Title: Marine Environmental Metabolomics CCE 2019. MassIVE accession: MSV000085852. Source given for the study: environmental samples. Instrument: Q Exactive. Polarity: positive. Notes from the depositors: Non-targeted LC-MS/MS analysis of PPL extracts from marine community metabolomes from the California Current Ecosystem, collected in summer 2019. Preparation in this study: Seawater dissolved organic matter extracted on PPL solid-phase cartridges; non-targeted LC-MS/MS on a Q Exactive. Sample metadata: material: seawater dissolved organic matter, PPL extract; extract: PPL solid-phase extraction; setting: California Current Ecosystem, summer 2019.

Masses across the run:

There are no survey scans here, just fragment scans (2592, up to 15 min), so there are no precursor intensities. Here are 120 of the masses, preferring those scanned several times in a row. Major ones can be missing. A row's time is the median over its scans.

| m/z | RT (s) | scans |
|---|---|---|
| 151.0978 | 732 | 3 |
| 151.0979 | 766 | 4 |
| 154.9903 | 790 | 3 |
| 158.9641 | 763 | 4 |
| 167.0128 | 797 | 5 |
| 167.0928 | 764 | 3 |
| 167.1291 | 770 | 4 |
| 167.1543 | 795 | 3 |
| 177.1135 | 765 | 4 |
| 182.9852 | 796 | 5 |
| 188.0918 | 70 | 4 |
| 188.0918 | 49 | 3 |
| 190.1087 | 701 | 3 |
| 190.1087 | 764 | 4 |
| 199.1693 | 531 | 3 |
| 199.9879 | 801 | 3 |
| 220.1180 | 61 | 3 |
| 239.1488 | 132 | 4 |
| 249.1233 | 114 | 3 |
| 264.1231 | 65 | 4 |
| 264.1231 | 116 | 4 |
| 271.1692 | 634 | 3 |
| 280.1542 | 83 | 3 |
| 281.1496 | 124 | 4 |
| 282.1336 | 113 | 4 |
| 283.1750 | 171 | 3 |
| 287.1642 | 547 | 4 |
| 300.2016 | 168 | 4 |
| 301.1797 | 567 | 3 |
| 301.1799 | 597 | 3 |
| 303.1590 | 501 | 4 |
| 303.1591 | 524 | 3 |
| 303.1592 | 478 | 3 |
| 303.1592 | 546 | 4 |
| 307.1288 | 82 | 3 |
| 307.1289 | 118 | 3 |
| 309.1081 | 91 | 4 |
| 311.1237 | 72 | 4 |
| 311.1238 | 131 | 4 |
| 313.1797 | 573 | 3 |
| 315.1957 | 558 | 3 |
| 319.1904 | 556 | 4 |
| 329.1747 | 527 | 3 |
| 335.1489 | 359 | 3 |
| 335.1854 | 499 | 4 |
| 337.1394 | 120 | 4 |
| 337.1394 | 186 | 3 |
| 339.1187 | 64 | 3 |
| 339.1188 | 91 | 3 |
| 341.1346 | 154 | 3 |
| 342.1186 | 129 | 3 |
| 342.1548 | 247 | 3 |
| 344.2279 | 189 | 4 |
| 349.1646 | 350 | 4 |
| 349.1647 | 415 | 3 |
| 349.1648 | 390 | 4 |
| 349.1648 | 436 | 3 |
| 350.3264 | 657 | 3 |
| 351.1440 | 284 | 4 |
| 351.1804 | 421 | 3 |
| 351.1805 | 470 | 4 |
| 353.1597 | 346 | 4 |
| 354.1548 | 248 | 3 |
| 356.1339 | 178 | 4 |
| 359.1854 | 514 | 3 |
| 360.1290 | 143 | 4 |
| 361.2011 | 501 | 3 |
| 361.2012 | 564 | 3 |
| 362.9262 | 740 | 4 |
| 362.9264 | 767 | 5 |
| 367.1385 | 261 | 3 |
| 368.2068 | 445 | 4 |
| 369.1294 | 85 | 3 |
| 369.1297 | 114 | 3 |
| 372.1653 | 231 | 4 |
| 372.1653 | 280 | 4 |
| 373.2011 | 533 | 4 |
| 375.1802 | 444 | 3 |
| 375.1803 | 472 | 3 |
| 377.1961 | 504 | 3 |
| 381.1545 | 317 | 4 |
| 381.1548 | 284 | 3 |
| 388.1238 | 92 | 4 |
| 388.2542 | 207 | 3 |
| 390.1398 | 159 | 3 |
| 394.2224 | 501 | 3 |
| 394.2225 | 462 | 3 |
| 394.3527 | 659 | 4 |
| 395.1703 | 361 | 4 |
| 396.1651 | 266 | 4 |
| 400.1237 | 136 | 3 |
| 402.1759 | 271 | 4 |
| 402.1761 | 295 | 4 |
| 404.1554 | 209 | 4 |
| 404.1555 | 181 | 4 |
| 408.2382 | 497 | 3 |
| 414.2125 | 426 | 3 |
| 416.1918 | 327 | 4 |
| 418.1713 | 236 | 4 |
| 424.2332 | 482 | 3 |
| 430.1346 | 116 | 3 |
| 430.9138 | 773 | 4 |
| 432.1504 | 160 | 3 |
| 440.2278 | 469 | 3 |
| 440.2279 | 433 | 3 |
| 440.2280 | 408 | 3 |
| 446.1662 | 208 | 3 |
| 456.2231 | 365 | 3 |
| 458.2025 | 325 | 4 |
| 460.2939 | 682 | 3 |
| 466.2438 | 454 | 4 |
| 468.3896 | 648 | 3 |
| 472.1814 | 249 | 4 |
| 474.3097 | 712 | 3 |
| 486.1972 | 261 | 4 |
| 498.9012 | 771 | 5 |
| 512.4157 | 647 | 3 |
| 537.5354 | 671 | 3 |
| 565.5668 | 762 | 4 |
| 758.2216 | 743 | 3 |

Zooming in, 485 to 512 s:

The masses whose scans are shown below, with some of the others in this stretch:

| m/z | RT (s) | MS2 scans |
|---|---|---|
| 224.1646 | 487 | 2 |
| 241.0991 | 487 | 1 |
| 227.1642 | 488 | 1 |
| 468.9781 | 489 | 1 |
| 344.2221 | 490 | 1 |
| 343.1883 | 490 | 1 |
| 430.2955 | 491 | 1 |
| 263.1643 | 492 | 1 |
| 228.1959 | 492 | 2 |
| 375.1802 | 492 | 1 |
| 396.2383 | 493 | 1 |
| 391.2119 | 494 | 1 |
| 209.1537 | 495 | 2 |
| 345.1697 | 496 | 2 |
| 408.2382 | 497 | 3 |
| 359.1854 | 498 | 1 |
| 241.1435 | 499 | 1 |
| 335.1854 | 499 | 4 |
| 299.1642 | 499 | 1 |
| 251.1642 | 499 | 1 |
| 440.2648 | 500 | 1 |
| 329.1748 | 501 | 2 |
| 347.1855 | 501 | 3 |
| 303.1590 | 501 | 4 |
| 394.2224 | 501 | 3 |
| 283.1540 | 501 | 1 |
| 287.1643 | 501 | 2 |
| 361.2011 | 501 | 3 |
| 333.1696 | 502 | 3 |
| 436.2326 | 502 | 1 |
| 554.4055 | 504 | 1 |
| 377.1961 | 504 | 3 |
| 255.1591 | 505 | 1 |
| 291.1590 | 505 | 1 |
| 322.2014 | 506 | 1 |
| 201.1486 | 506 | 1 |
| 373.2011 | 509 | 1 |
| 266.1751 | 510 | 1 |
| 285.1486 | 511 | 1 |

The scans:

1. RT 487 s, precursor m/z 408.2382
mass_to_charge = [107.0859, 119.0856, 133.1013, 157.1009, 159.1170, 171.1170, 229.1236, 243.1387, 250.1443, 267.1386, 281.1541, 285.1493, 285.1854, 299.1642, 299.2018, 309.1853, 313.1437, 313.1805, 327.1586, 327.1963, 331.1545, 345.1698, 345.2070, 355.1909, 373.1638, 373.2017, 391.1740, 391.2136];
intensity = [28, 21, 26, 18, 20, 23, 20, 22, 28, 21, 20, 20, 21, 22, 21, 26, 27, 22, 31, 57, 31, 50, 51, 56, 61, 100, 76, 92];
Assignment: Composition C22H34NO6+; not identified further. Confidence 0.99.
Peaks:
m/z 107.0859 C8H11+
m/z 119.0856 C9H11+
m/z 133.1013 C10H13+
m/z 159.1170 C12H15+
m/z 171.1170 C13H15+
m/z 229.1236 C15H17O2+
m/z 243.1387 C16H19O2+
m/z 250.1443 C14H20NO3+
m/z 281.1541 C19H21O2+
m/z 285.1854 C19H25O2+
m/z 299.2018 C20H27O2+
m/z 309.1853 C21H25O2+
m/z 313.1437 C19H21O4+
m/z 313.1805 C20H25O3+
m/z 327.1963 C21H27O3+
m/z 331.1545 C19H23O5+
m/z 345.1698 C20H25O5+
m/z 345.2070 C21H29O4+ (CH5NO2 lost)
m/z 355.1909 C22H27O4+ (2 H2O + NH3 lost)
m/z 373.2017 C22H29O5+ (H2O + NH3 lost)
m/z 391.2136 C22H31O6+ (NH3 lost)

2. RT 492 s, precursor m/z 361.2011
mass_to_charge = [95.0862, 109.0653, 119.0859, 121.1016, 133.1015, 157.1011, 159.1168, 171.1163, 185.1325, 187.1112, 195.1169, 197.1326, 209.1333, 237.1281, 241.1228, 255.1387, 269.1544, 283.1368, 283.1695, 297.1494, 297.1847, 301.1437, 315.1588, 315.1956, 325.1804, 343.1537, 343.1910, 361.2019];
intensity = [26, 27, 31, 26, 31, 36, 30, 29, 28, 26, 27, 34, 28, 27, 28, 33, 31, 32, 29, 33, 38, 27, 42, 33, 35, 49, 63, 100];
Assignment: Composition C21H29O5+; not identified further. Confidence 1.00.
Peaks:
m/z 95.0862 C7H11+
m/z 109.0653 C7H9O+
m/z 119.0859 C9H11+
m/z 121.1016 C9H13+
m/z 133.1015 C10H13+
m/z 159.1168 C12H15+
m/z 185.1325 C14H17+
m/z 195.1169 C15H15+
m/z 197.1326 C15H17+
m/z 209.1333 C16H17+
m/z 241.1228 C16H17O2+
m/z 255.1387 C17H19O2+
m/z 269.1544 C18H21O2+ (C3H8O3 lost)
m/z 283.1695 C19H23O2+ (C2H6O3 lost)
m/z 297.1494 C19H21O3+
m/z 301.1437 C18H21O4+ (C3H8O lost)
m/z 315.1956 C20H27O3+ (CH2O2 lost)
m/z 325.1804 C21H25O3+ (2 H2O lost)
m/z 343.1910 C21H27O4+ (H2O lost)
m/z 361.2019 C21H29O5+ precursor

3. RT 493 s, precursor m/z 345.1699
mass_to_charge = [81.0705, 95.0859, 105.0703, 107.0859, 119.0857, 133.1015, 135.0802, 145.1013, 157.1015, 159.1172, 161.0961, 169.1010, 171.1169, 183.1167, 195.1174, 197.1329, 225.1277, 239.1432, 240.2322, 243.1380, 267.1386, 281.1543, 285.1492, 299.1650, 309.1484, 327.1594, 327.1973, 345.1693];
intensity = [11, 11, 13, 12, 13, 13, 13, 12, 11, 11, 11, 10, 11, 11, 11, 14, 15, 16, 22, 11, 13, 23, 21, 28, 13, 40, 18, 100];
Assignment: Composition C20H25O5+; not identified further. Confidence 1.00.
Peaks:
m/z 81.0705 C6H9+
m/z 95.0859 C7H11+
m/z 105.0703 C8H9+
m/z 107.0859 C8H11+
m/z 119.0857 C9H11+
m/z 133.1015 C10H13+
m/z 135.0802 C9H11O+
m/z 159.1172 C12H15+
m/z 161.0961 C11H13O+
m/z 169.1010 C13H13+
m/z 171.1169 C13H15+
m/z 183.1167 C14H15+
m/z 195.1174 C15H15+
m/z 197.1329 C15H17+
m/z 225.1277 C16H17O+
m/z 239.1432 C17H19O+
m/z 243.1380 C16H19O2+
m/z 267.1386 C18H19O2+ (C2H6O3 lost)
m/z 281.1543 C19H21O2+ (CH2O2 + H2O lost)
m/z 285.1492 C18H21O3+ (C2H4O2 lost)
m/z 299.1650 C19H23O3+ (CH2O2 lost)
m/z 327.1594 C20H23O4+ (H2O lost)
m/z 345.1693 C20H25O5+ precursor

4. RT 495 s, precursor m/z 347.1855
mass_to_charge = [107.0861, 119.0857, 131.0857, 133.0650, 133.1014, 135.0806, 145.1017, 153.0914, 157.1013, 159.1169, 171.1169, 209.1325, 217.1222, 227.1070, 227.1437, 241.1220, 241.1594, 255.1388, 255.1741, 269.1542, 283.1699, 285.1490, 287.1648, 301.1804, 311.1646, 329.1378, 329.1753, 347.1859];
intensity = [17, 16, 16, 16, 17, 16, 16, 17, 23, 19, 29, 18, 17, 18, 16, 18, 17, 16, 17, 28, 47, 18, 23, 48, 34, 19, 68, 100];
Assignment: Composition C20H27O5+; not identified further. Confidence 1.00.
Peaks:
m/z 107.0861 C8H11+
m/z 119.0857 C9H11+
m/z 131.0857 C10H11+
m/z 133.0650 C9H9O+
m/z 133.1014 C10H13+
m/z 135.0806 C9H11O+
m/z 153.0914 C9H13O2+
m/z 159.1169 C12H15+
m/z 171.1169 C13H15+
m/z 209.1325 C16H17+
m/z 217.1222 C14H17O2+
m/z 227.1070 C15H15O2+
m/z 227.1437 C16H19O+
m/z 241.1594 C17H21O+
m/z 255.1388 C17H19O2+ (C3H8O3 lost)
m/z 269.1542 C18H21O2+ (C2H6O3 lost)
m/z 283.1699 C19H23O2+ (CH2O2 + H2O lost)
m/z 285.1490 C18H21O3+ (C2H6O2 lost)
m/z 287.1648 C18H23O3+ (C2H4O2 lost)
m/z 301.1804 C19H25O3+ (CH2O2 lost)
m/z 311.1646 C20H23O3+ (2 H2O lost)
m/z 329.1753 C20H25O4+ (H2O lost)
m/z 347.1859 C20H27O5+ precursor

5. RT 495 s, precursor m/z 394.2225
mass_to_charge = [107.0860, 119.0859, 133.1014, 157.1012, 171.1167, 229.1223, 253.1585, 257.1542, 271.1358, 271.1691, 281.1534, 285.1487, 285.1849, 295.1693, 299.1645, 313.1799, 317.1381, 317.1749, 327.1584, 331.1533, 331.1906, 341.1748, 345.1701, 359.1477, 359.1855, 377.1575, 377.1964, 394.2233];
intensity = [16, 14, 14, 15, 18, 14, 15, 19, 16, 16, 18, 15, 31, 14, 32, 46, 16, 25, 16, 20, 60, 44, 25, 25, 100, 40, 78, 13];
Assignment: C21H32NO6+; most likely C21H28O6 as [M+NH4]+. No structure assigned. Confidence 0.99.
Peaks:
m/z 107.0860 C8H11+
m/z 119.0859 C9H11+
m/z 133.1014 C10H13+
m/z 171.1167 C13H15+
m/z 229.1223 C15H17O2+
m/z 257.1542 C17H21O2+
m/z 285.1487 C18H21O3+
m/z 299.1645 C19H23O3+
m/z 317.1749 C19H25O4+ (C2H7NO2 lost)
m/z 331.1906 C20H27O4+ (CH5NO2 lost)
m/z 345.1701 C20H25O5+
m/z 359.1855 C21H27O5+ (H2O + NH3 lost)
m/z 377.1964 C21H29O6+ (NH3 lost)
m/z 394.2233 C21H32NO6+ precursor

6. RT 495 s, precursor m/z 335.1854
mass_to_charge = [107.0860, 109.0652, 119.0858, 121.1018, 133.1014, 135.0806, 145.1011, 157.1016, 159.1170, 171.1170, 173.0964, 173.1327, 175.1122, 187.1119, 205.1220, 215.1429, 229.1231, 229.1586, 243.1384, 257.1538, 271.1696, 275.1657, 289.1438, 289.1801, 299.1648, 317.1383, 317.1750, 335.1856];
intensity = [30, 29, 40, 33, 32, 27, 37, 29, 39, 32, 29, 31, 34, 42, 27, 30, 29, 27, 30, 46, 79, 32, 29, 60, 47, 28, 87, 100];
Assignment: Composition C19H27O5+; not identified further. Confidence 1.00.
Peaks:
m/z 107.0860 C8H11+
m/z 109.0652 C7H9O+
m/z 119.0858 C9H11+
m/z 121.1018 C9H13+
m/z 133.1014 C10H13+
m/z 135.0806 C9H11O+
m/z 159.1170 C12H15+
m/z 171.1170 C13H15+
m/z 173.1327 C13H17+
m/z 175.1122 C12H15O+
m/z 187.1119 C13H15O+
m/z 215.1429 C15H19O+
m/z 229.1231 C15H17O2+
m/z 229.1586 C16H21O+
m/z 243.1384 C16H19O2+ (C3H8O3 lost)
m/z 257.1538 C17H21O2+ (C2H6O3 lost)
m/z 271.1696 C18H23O2+ (CH2O2 + H2O lost)
m/z 275.1657 C17H23O3+ (C2H4O2 lost)
m/z 289.1438 C17H21O4+ (C2H6O lost)
m/z 289.1801 C18H25O3+ (CH2O2 lost)
m/z 299.1648 C19H23O3+ (2 H2O lost)
m/z 317.1750 C19H25O4+ (H2O lost)
m/z 335.1856 C19H27O5+ precursor

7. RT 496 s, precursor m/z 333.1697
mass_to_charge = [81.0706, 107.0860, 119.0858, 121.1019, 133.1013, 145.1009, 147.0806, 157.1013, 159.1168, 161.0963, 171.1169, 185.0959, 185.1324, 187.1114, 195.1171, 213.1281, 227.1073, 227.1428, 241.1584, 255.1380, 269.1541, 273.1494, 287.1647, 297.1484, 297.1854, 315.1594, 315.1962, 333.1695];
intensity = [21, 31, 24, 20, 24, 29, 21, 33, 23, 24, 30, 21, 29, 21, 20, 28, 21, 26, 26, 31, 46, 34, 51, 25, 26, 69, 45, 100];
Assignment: Composition C19H25O5+; not identified further. Confidence 1.00.
Peaks:
m/z 81.0706 C6H9+
m/z 107.0860 C8H11+
m/z 119.0858 C9H11+
m/z 121.1019 C9H13+
m/z 133.1013 C10H13+
m/z 147.0806 C10H11O+
m/z 159.1168 C12H15+
m/z 161.0963 C11H13O+
m/z 171.1169 C13H15+
m/z 185.0959 C13H13O+
m/z 185.1324 C14H17+
m/z 195.1171 C15H15+
m/z 213.1281 C15H17O+
m/z 227.1073 C15H15O2+
m/z 255.1380 C17H19O2+ (C2H6O3 lost)
m/z 269.1541 C18H21O2+ (CH2O2 + H2O lost)
m/z 273.1494 C17H21O3+ (C2H4O2 lost)
m/z 287.1647 C18H23O3+ (CH2O2 lost)
m/z 315.1594 C19H23O4+ (H2O lost)
m/z 333.1695 C19H25O5+ precursor

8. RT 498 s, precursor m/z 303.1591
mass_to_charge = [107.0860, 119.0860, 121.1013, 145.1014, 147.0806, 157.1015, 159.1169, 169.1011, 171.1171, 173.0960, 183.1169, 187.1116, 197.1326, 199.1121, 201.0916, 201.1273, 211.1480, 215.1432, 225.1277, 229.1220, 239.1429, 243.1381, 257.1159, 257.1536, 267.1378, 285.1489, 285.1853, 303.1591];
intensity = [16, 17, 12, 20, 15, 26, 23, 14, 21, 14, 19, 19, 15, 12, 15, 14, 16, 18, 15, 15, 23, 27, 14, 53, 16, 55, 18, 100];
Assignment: Composition C18H23O4+; not identified further. Confidence 1.00.
Peaks:
m/z 107.0860 C8H11+
m/z 119.0860 C9H11+
m/z 121.1013 C9H13+
m/z 147.0806 C10H11O+
m/z 159.1169 C12H15+
m/z 169.1011 C13H13+
m/z 171.1171 C13H15+
m/z 183.1169 C14H15+
m/z 187.1116 C13H15O+
m/z 197.1326 C15H17+
m/z 199.1121 C14H15O+
m/z 201.0916 C13H13O2+
m/z 201.1273 C14H17O+
m/z 211.1480 C16H19+ (C2H4O4 lost)
m/z 215.1432 C15H19O+ (C3H4O3 lost)
m/z 225.1277 C16H17O+ (C2H6O3 lost)
m/z 243.1381 C16H19O2+ (C2H4O2 lost)
m/z 257.1536 C17H21O2+ (CH2O2 lost)
m/z 285.1489 C18H21O3+ (H2O lost)
m/z 303.1591 C18H23O4+ precursor

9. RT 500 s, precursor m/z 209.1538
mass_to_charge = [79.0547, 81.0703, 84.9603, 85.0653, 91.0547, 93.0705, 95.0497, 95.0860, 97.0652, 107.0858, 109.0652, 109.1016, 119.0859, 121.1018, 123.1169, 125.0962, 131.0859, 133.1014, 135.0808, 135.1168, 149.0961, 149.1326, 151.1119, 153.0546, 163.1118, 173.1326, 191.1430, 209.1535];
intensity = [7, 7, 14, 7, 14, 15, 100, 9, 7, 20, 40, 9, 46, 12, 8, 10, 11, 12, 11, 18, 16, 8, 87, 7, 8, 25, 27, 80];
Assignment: Composition C13H21O2+; not identified further. Confidence 1.00.
Peaks:
m/z 79.0547 C6H7+
m/z 81.0703 C6H9+
m/z 85.0653 C5H9O+
m/z 91.0547 C7H7+
m/z 93.0705 C7H9+
m/z 95.0497 C6H7O+
m/z 95.0860 C7H11+
m/z 97.0652 C6H9O+
m/z 107.0858 C8H11+
m/z 109.0652 C7H9O+
m/z 109.1016 C8H13+
m/z 119.0859 C9H11+ (C4H10O2 lost)
m/z 121.1018 C9H13+ (C4H8O2 lost)
m/z 123.1169 C9H15+ (C4H6O2 lost)
m/z 125.0962 C8H13O+ (C5H8O lost)
m/z 131.0859 C10H11+
m/z 133.1014 C10H13+ (C3H8O2 lost)
m/z 135.0808 C9H11O+ (C4H10O lost)
m/z 135.1168 C10H15+ (C3H6O2 lost)
m/z 149.0961 C10H13O+ (C3H8O lost)
m/z 149.1326 C11H17+ (C2H4O2 lost)
m/z 151.1119 C10H15O+ (C3H6O lost)
m/z 163.1118 C11H15O+ (C2H6O lost)
m/z 173.1326 C13H17+ (2 H2O lost)
m/z 191.1430 C13H19O+ (H2O lost)
m/z 209.1535 C13H21O2+ precursor

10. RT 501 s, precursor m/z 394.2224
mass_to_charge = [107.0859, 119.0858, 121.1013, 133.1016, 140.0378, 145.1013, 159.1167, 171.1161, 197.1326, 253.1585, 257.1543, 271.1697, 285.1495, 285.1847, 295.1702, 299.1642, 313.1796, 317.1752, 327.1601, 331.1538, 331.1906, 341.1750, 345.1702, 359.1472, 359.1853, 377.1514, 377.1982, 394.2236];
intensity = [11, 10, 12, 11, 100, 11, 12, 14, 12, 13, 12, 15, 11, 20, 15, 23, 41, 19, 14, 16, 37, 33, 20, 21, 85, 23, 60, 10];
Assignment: C21H32NO6+; most likely C21H28O6 as [M+NH4]+. No structure assigned.

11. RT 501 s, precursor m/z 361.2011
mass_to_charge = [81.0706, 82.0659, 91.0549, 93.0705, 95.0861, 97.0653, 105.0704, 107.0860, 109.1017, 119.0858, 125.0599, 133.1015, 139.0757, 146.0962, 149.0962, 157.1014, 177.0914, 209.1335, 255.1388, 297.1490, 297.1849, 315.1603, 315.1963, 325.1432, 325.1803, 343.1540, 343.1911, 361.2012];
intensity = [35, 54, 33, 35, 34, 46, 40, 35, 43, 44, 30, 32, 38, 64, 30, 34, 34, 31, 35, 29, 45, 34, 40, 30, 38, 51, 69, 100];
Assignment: Composition C21H29O5+; not identified further. Confidence 0.99.
Peaks:
m/z 81.0706 C6H9+
m/z 91.0549 C7H7+
m/z 93.0705 C7H9+
m/z 95.0861 C7H11+
m/z 97.0653 C6H9O+
m/z 105.0704 C8H9+
m/z 107.0860 C8H11+
m/z 109.1017 C8H13+
m/z 119.0858 C9H11+
m/z 125.0599 C7H9O2+
m/z 133.1015 C10H13+
m/z 139.0757 C8H11O2+
m/z 149.0962 C10H13O+
m/z 177.0914 C11H13O2+
m/z 209.1335 C16H17+
m/z 255.1388 C17H19O2+
m/z 297.1490 C19H21O3+
m/z 315.1603 C19H23O4+ (C2H6O lost)
m/z 315.1963 C20H27O3+ (CH2O2 lost)
m/z 325.1803 C21H25O3+ (2 H2O lost)
m/z 343.1911 C21H27O4+ (H2O lost)
m/z 361.2012 C21H29O5+ precursor

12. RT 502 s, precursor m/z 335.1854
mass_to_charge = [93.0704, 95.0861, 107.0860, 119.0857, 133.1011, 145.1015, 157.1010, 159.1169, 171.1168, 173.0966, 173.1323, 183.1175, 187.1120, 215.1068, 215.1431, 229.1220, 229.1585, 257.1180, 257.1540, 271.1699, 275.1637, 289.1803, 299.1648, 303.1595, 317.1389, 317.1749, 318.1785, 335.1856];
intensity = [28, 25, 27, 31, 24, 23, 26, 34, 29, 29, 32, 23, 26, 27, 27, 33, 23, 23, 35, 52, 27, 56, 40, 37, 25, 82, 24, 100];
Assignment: Composition C19H27O5+; not identified further. Confidence 1.00.
Peaks:
m/z 93.0704 C7H9+
m/z 95.0861 C7H11+
m/z 107.0860 C8H11+
m/z 119.0857 C9H11+
m/z 133.1011 C10H13+
m/z 159.1169 C12H15+
m/z 171.1168 C13H15+
m/z 173.1323 C13H17+
m/z 183.1175 C14H15+
m/z 187.1120 C13H15O+
m/z 215.1068 C14H15O2+
m/z 215.1431 C15H19O+
m/z 257.1180 C16H17O3+
m/z 257.1540 C17H21O2+ (C2H6O3 lost)
m/z 271.1699 C18H23O2+ (CH2O2 + H2O lost)
m/z 289.1803 C18H25O3+ (CH2O2 lost)
m/z 299.1648 C19H23O3+ (2 H2O lost)
m/z 303.1595 C18H23O4+ (CH4O lost)
m/z 317.1749 C19H25O4+ (H2O lost)
m/z 335.1856 C19H27O5+ precursor

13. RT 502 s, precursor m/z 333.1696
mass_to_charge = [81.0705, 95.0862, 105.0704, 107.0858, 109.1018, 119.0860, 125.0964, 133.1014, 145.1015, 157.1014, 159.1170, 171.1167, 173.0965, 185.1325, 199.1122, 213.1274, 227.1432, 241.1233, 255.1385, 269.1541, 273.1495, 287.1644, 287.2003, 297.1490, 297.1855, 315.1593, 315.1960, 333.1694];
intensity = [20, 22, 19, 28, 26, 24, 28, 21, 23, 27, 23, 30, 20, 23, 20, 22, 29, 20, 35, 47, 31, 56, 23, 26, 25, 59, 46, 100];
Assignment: Composition C19H25O5+; not identified further. Confidence 1.00.
Peaks:
m/z 81.0705 C6H9+
m/z 95.0862 C7H11+
m/z 105.0704 C8H9+
m/z 107.0858 C8H11+
m/z 109.1018 C8H13+
m/z 119.0860 C9H11+
m/z 125.0964 C8H13O+
m/z 133.1014 C10H13+
m/z 159.1170 C12H15+
m/z 171.1167 C13H15+
m/z 185.1325 C14H17+
m/z 199.1122 C14H15O+
m/z 213.1274 C15H17O+
m/z 227.1432 C16H19O+
m/z 241.1233 C16H17O2+ (C3H8O3 lost)
m/z 255.1385 C17H19O2+ (C2H6O3 lost)
m/z 269.1541 C18H21O2+ (CH2O2 + H2O lost)
m/z 273.1495 C17H21O3+ (C2H4O2 lost)
m/z 287.1644 C18H23O3+ (CH2O2 lost)
m/z 297.1490 C19H21O3+ (2 H2O lost)
m/z 315.1593 C19H23O4+ (H2O lost)
m/z 333.1694 C19H25O5+ precursor

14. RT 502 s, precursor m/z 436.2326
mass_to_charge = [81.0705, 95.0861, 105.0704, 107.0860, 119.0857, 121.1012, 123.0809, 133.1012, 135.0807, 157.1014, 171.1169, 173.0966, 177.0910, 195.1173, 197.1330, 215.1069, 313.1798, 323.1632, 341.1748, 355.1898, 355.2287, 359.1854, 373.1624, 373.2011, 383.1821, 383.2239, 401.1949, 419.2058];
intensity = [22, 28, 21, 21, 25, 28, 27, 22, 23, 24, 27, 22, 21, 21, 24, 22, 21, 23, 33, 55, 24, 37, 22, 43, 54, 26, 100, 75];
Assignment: C23H34NO7+; most likely C23H30O7 as [M+NH4]+. No structure assigned. Confidence 0.91.
Peaks:
m/z 81.0705 C6H9+
m/z 95.0861 C7H11+
m/z 105.0704 C8H9+
m/z 107.0860 C8H11+
m/z 119.0857 C9H11+
m/z 121.1012 C9H13+
m/z 123.0809 C8H11O+
m/z 133.1012 C10H13+
m/z 135.0807 C9H11O+
m/z 171.1169 C13H15+
m/z 177.0910 C11H13O2+
m/z 195.1173 C15H15+
m/z 197.1330 C15H17+
m/z 215.1069 C14H15O2+

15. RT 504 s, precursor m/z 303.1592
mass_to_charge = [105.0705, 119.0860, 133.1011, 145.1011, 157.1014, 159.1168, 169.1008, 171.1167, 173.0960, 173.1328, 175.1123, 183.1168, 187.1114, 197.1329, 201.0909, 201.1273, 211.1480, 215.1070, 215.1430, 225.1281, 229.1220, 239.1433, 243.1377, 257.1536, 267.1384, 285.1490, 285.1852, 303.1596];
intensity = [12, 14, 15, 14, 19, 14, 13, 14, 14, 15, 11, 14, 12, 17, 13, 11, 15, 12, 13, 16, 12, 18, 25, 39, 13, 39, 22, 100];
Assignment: Composition C18H23O4+; not identified further. Confidence 1.00.
Peaks:
m/z 105.0705 C8H9+
m/z 119.0860 C9H11+
m/z 133.1011 C10H13+
m/z 159.1168 C12H15+
m/z 171.1167 C13H15+
m/z 173.1328 C13H17+
m/z 175.1123 C12H15O+
m/z 183.1168 C14H15+
m/z 197.1329 C15H17+
m/z 201.0909 C13H13O2+
m/z 201.1273 C14H17O+
m/z 211.1480 C16H19+ (C2H4O4 lost)
m/z 215.1070 C14H15O2+ (C4H8O2 lost)
m/z 215.1430 C15H19O+ (C3H4O3 lost)
m/z 225.1281 C16H17O+ (C2H6O3 lost)
m/z 239.1433 C17H19O+ (CH2O2 + H2O lost)
m/z 267.1384 C18H19O2+ (2 H2O lost)
m/z 285.1490 C18H21O3+ (H2O lost)
m/z 303.1596 C18H23O4+ precursor

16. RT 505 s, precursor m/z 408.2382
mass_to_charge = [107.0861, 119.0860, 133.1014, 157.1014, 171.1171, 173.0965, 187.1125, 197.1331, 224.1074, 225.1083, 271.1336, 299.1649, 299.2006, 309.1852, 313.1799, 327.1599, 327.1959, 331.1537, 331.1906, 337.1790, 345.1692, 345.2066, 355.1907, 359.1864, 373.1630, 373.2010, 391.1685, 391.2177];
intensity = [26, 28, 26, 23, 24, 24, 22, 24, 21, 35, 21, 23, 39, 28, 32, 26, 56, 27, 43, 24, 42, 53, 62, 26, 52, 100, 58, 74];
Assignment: Composition C22H34NO6+; not identified further. Confidence 1.00.
Peaks:
m/z 107.0861 C8H11+
m/z 119.0860 C9H11+
m/z 133.1014 C10H13+
m/z 171.1171 C13H15+
m/z 187.1125 C13H15O+
m/z 197.1331 C15H17+
m/z 224.1074 C15H14NO+
m/z 299.1649 C19H23O3+
m/z 309.1852 C21H25O2+
m/z 327.1599 C20H23O4+
m/z 327.1959 C21H27O3+
m/z 331.1906 C20H27O4+ (C2H7NO2 lost)
m/z 345.2066 C21H29O4+ (CH5NO2 lost)
m/z 355.1907 C22H27O4+ (2 H2O + NH3 lost)
m/z 359.1864 C21H27O5+

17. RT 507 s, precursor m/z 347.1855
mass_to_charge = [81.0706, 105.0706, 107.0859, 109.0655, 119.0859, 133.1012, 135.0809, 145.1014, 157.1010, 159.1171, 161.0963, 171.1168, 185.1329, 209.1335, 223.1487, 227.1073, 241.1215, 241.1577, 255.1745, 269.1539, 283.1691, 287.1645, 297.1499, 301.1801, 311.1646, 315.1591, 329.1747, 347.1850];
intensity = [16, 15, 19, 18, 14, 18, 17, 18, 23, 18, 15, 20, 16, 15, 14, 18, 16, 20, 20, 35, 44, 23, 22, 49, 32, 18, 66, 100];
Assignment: Composition C20H27O5+; not identified further. Confidence 1.00.
Peaks:
m/z 81.0706 C6H9+
m/z 105.0706 C8H9+
m/z 107.0859 C8H11+
m/z 109.0655 C7H9O+
m/z 119.0859 C9H11+
m/z 133.1012 C10H13+
m/z 135.0809 C9H11O+
m/z 159.1171 C12H15+
m/z 161.0963 C11H13O+
m/z 171.1168 C13H15+
m/z 185.1329 C14H17+
m/z 209.1335 C16H17+
m/z 223.1487 C17H19+
m/z 227.1073 C15H15O2+
m/z 255.1745 C18H23O+ (C2H4O4 lost)
m/z 269.1539 C18H21O2+ (C2H6O3 lost)
m/z 287.1645 C18H23O3+ (C2H4O2 lost)
m/z 297.1499 C19H21O3+
m/z 301.1801 C19H25O3+ (CH2O2 lost)
m/z 311.1646 C20H23O3+ (2 H2O lost)
m/z 347.1850 C20H27O5+ precursor
Possible structures for C20H28O6 [M+H-H2O]+ (probability):
13% Amarolide, CC1CC(O)C(=O)C2(C)C1CC1OC(=O)CC3C(C)C(=O)C(O)C2C13C
87% not listed

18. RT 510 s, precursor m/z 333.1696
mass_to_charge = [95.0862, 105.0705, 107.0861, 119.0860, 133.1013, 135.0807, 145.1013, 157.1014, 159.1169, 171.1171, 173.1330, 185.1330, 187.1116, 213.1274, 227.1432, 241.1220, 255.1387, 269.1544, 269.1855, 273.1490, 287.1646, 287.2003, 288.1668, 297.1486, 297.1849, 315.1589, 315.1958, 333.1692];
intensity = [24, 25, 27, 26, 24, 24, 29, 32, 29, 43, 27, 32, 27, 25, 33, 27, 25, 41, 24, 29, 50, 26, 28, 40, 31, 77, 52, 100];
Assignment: Composition C19H25O5+; not identified further. Confidence 1.00.
Peaks:
m/z 95.0862 C7H11+
m/z 105.0705 C8H9+
m/z 107.0861 C8H11+
m/z 119.0860 C9H11+
m/z 133.1013 C10H13+
m/z 135.0807 C9H11O+
m/z 159.1169 C12H15+
m/z 171.1171 C13H15+
m/z 173.1330 C13H17+
m/z 185.1330 C14H17+
m/z 187.1116 C13H15O+
m/z 213.1274 C15H17O+
m/z 227.1432 C16H19O+
m/z 255.1387 C17H19O2+ (C2H6O3 lost)
m/z 269.1544 C18H21O2+ (CH2O2 + H2O lost)
m/z 273.1490 C17H21O3+ (C2H4O2 lost)
m/z 287.1646 C18H23O3+ (CH2O2 lost)
m/z 333.1692 C19H25O5+ precursor

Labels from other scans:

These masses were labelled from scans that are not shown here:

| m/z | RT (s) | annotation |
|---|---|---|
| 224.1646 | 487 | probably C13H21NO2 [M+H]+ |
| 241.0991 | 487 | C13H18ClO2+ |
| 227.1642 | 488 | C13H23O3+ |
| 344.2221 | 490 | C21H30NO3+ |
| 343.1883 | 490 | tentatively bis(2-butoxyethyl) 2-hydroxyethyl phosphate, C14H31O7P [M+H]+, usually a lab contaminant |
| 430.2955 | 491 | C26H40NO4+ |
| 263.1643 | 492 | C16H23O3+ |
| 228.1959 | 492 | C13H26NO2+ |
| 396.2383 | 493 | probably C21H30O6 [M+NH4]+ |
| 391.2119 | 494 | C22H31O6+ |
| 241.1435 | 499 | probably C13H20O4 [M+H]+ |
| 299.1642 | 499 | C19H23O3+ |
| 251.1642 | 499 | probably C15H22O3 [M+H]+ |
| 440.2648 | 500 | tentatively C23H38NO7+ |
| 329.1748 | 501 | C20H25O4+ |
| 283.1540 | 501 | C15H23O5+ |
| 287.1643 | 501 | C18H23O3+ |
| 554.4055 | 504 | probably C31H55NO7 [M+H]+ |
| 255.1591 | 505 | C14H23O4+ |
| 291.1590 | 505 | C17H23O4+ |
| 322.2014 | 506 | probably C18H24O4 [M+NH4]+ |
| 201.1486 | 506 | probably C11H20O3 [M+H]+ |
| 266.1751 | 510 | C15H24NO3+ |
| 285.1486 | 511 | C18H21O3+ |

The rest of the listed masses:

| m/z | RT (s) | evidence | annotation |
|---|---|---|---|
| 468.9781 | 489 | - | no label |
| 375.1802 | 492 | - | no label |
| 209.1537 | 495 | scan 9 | C13H21O2+ |
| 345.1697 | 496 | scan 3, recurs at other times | C20H25O5+ (perhaps background, or a peak's tail) |
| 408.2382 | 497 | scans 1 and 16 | C22H34NO6+ |
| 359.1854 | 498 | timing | probably [M+H-H2O]+ of the molecule that gives 394.2224 (C21H28O6) |
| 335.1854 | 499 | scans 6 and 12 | C19H27O5+ |
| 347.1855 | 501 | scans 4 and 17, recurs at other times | C20H27O5+ (perhaps background, or a peak's tail) |
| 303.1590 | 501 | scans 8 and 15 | C18H23O4+ |
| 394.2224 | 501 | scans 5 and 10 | probably C21H28O6 [M+NH4]+ |
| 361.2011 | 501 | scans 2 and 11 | C21H29O5+ |
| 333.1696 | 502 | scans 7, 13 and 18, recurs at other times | C19H25O5+ (perhaps background, or a peak's tail) |
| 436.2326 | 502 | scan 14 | probably C23H30O7 [M+NH4]+ |
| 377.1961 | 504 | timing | probably [M+H]+ of the molecule that gives 394.2224 (C21H28O6) |
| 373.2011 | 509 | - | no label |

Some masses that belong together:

- At 501 s, 3 masses probably come from one molecule, C21H28O6: 394.2224 [M+NH4]+, 377.1961 [M+H]+ and 359.1854 [M+H-H2O]+.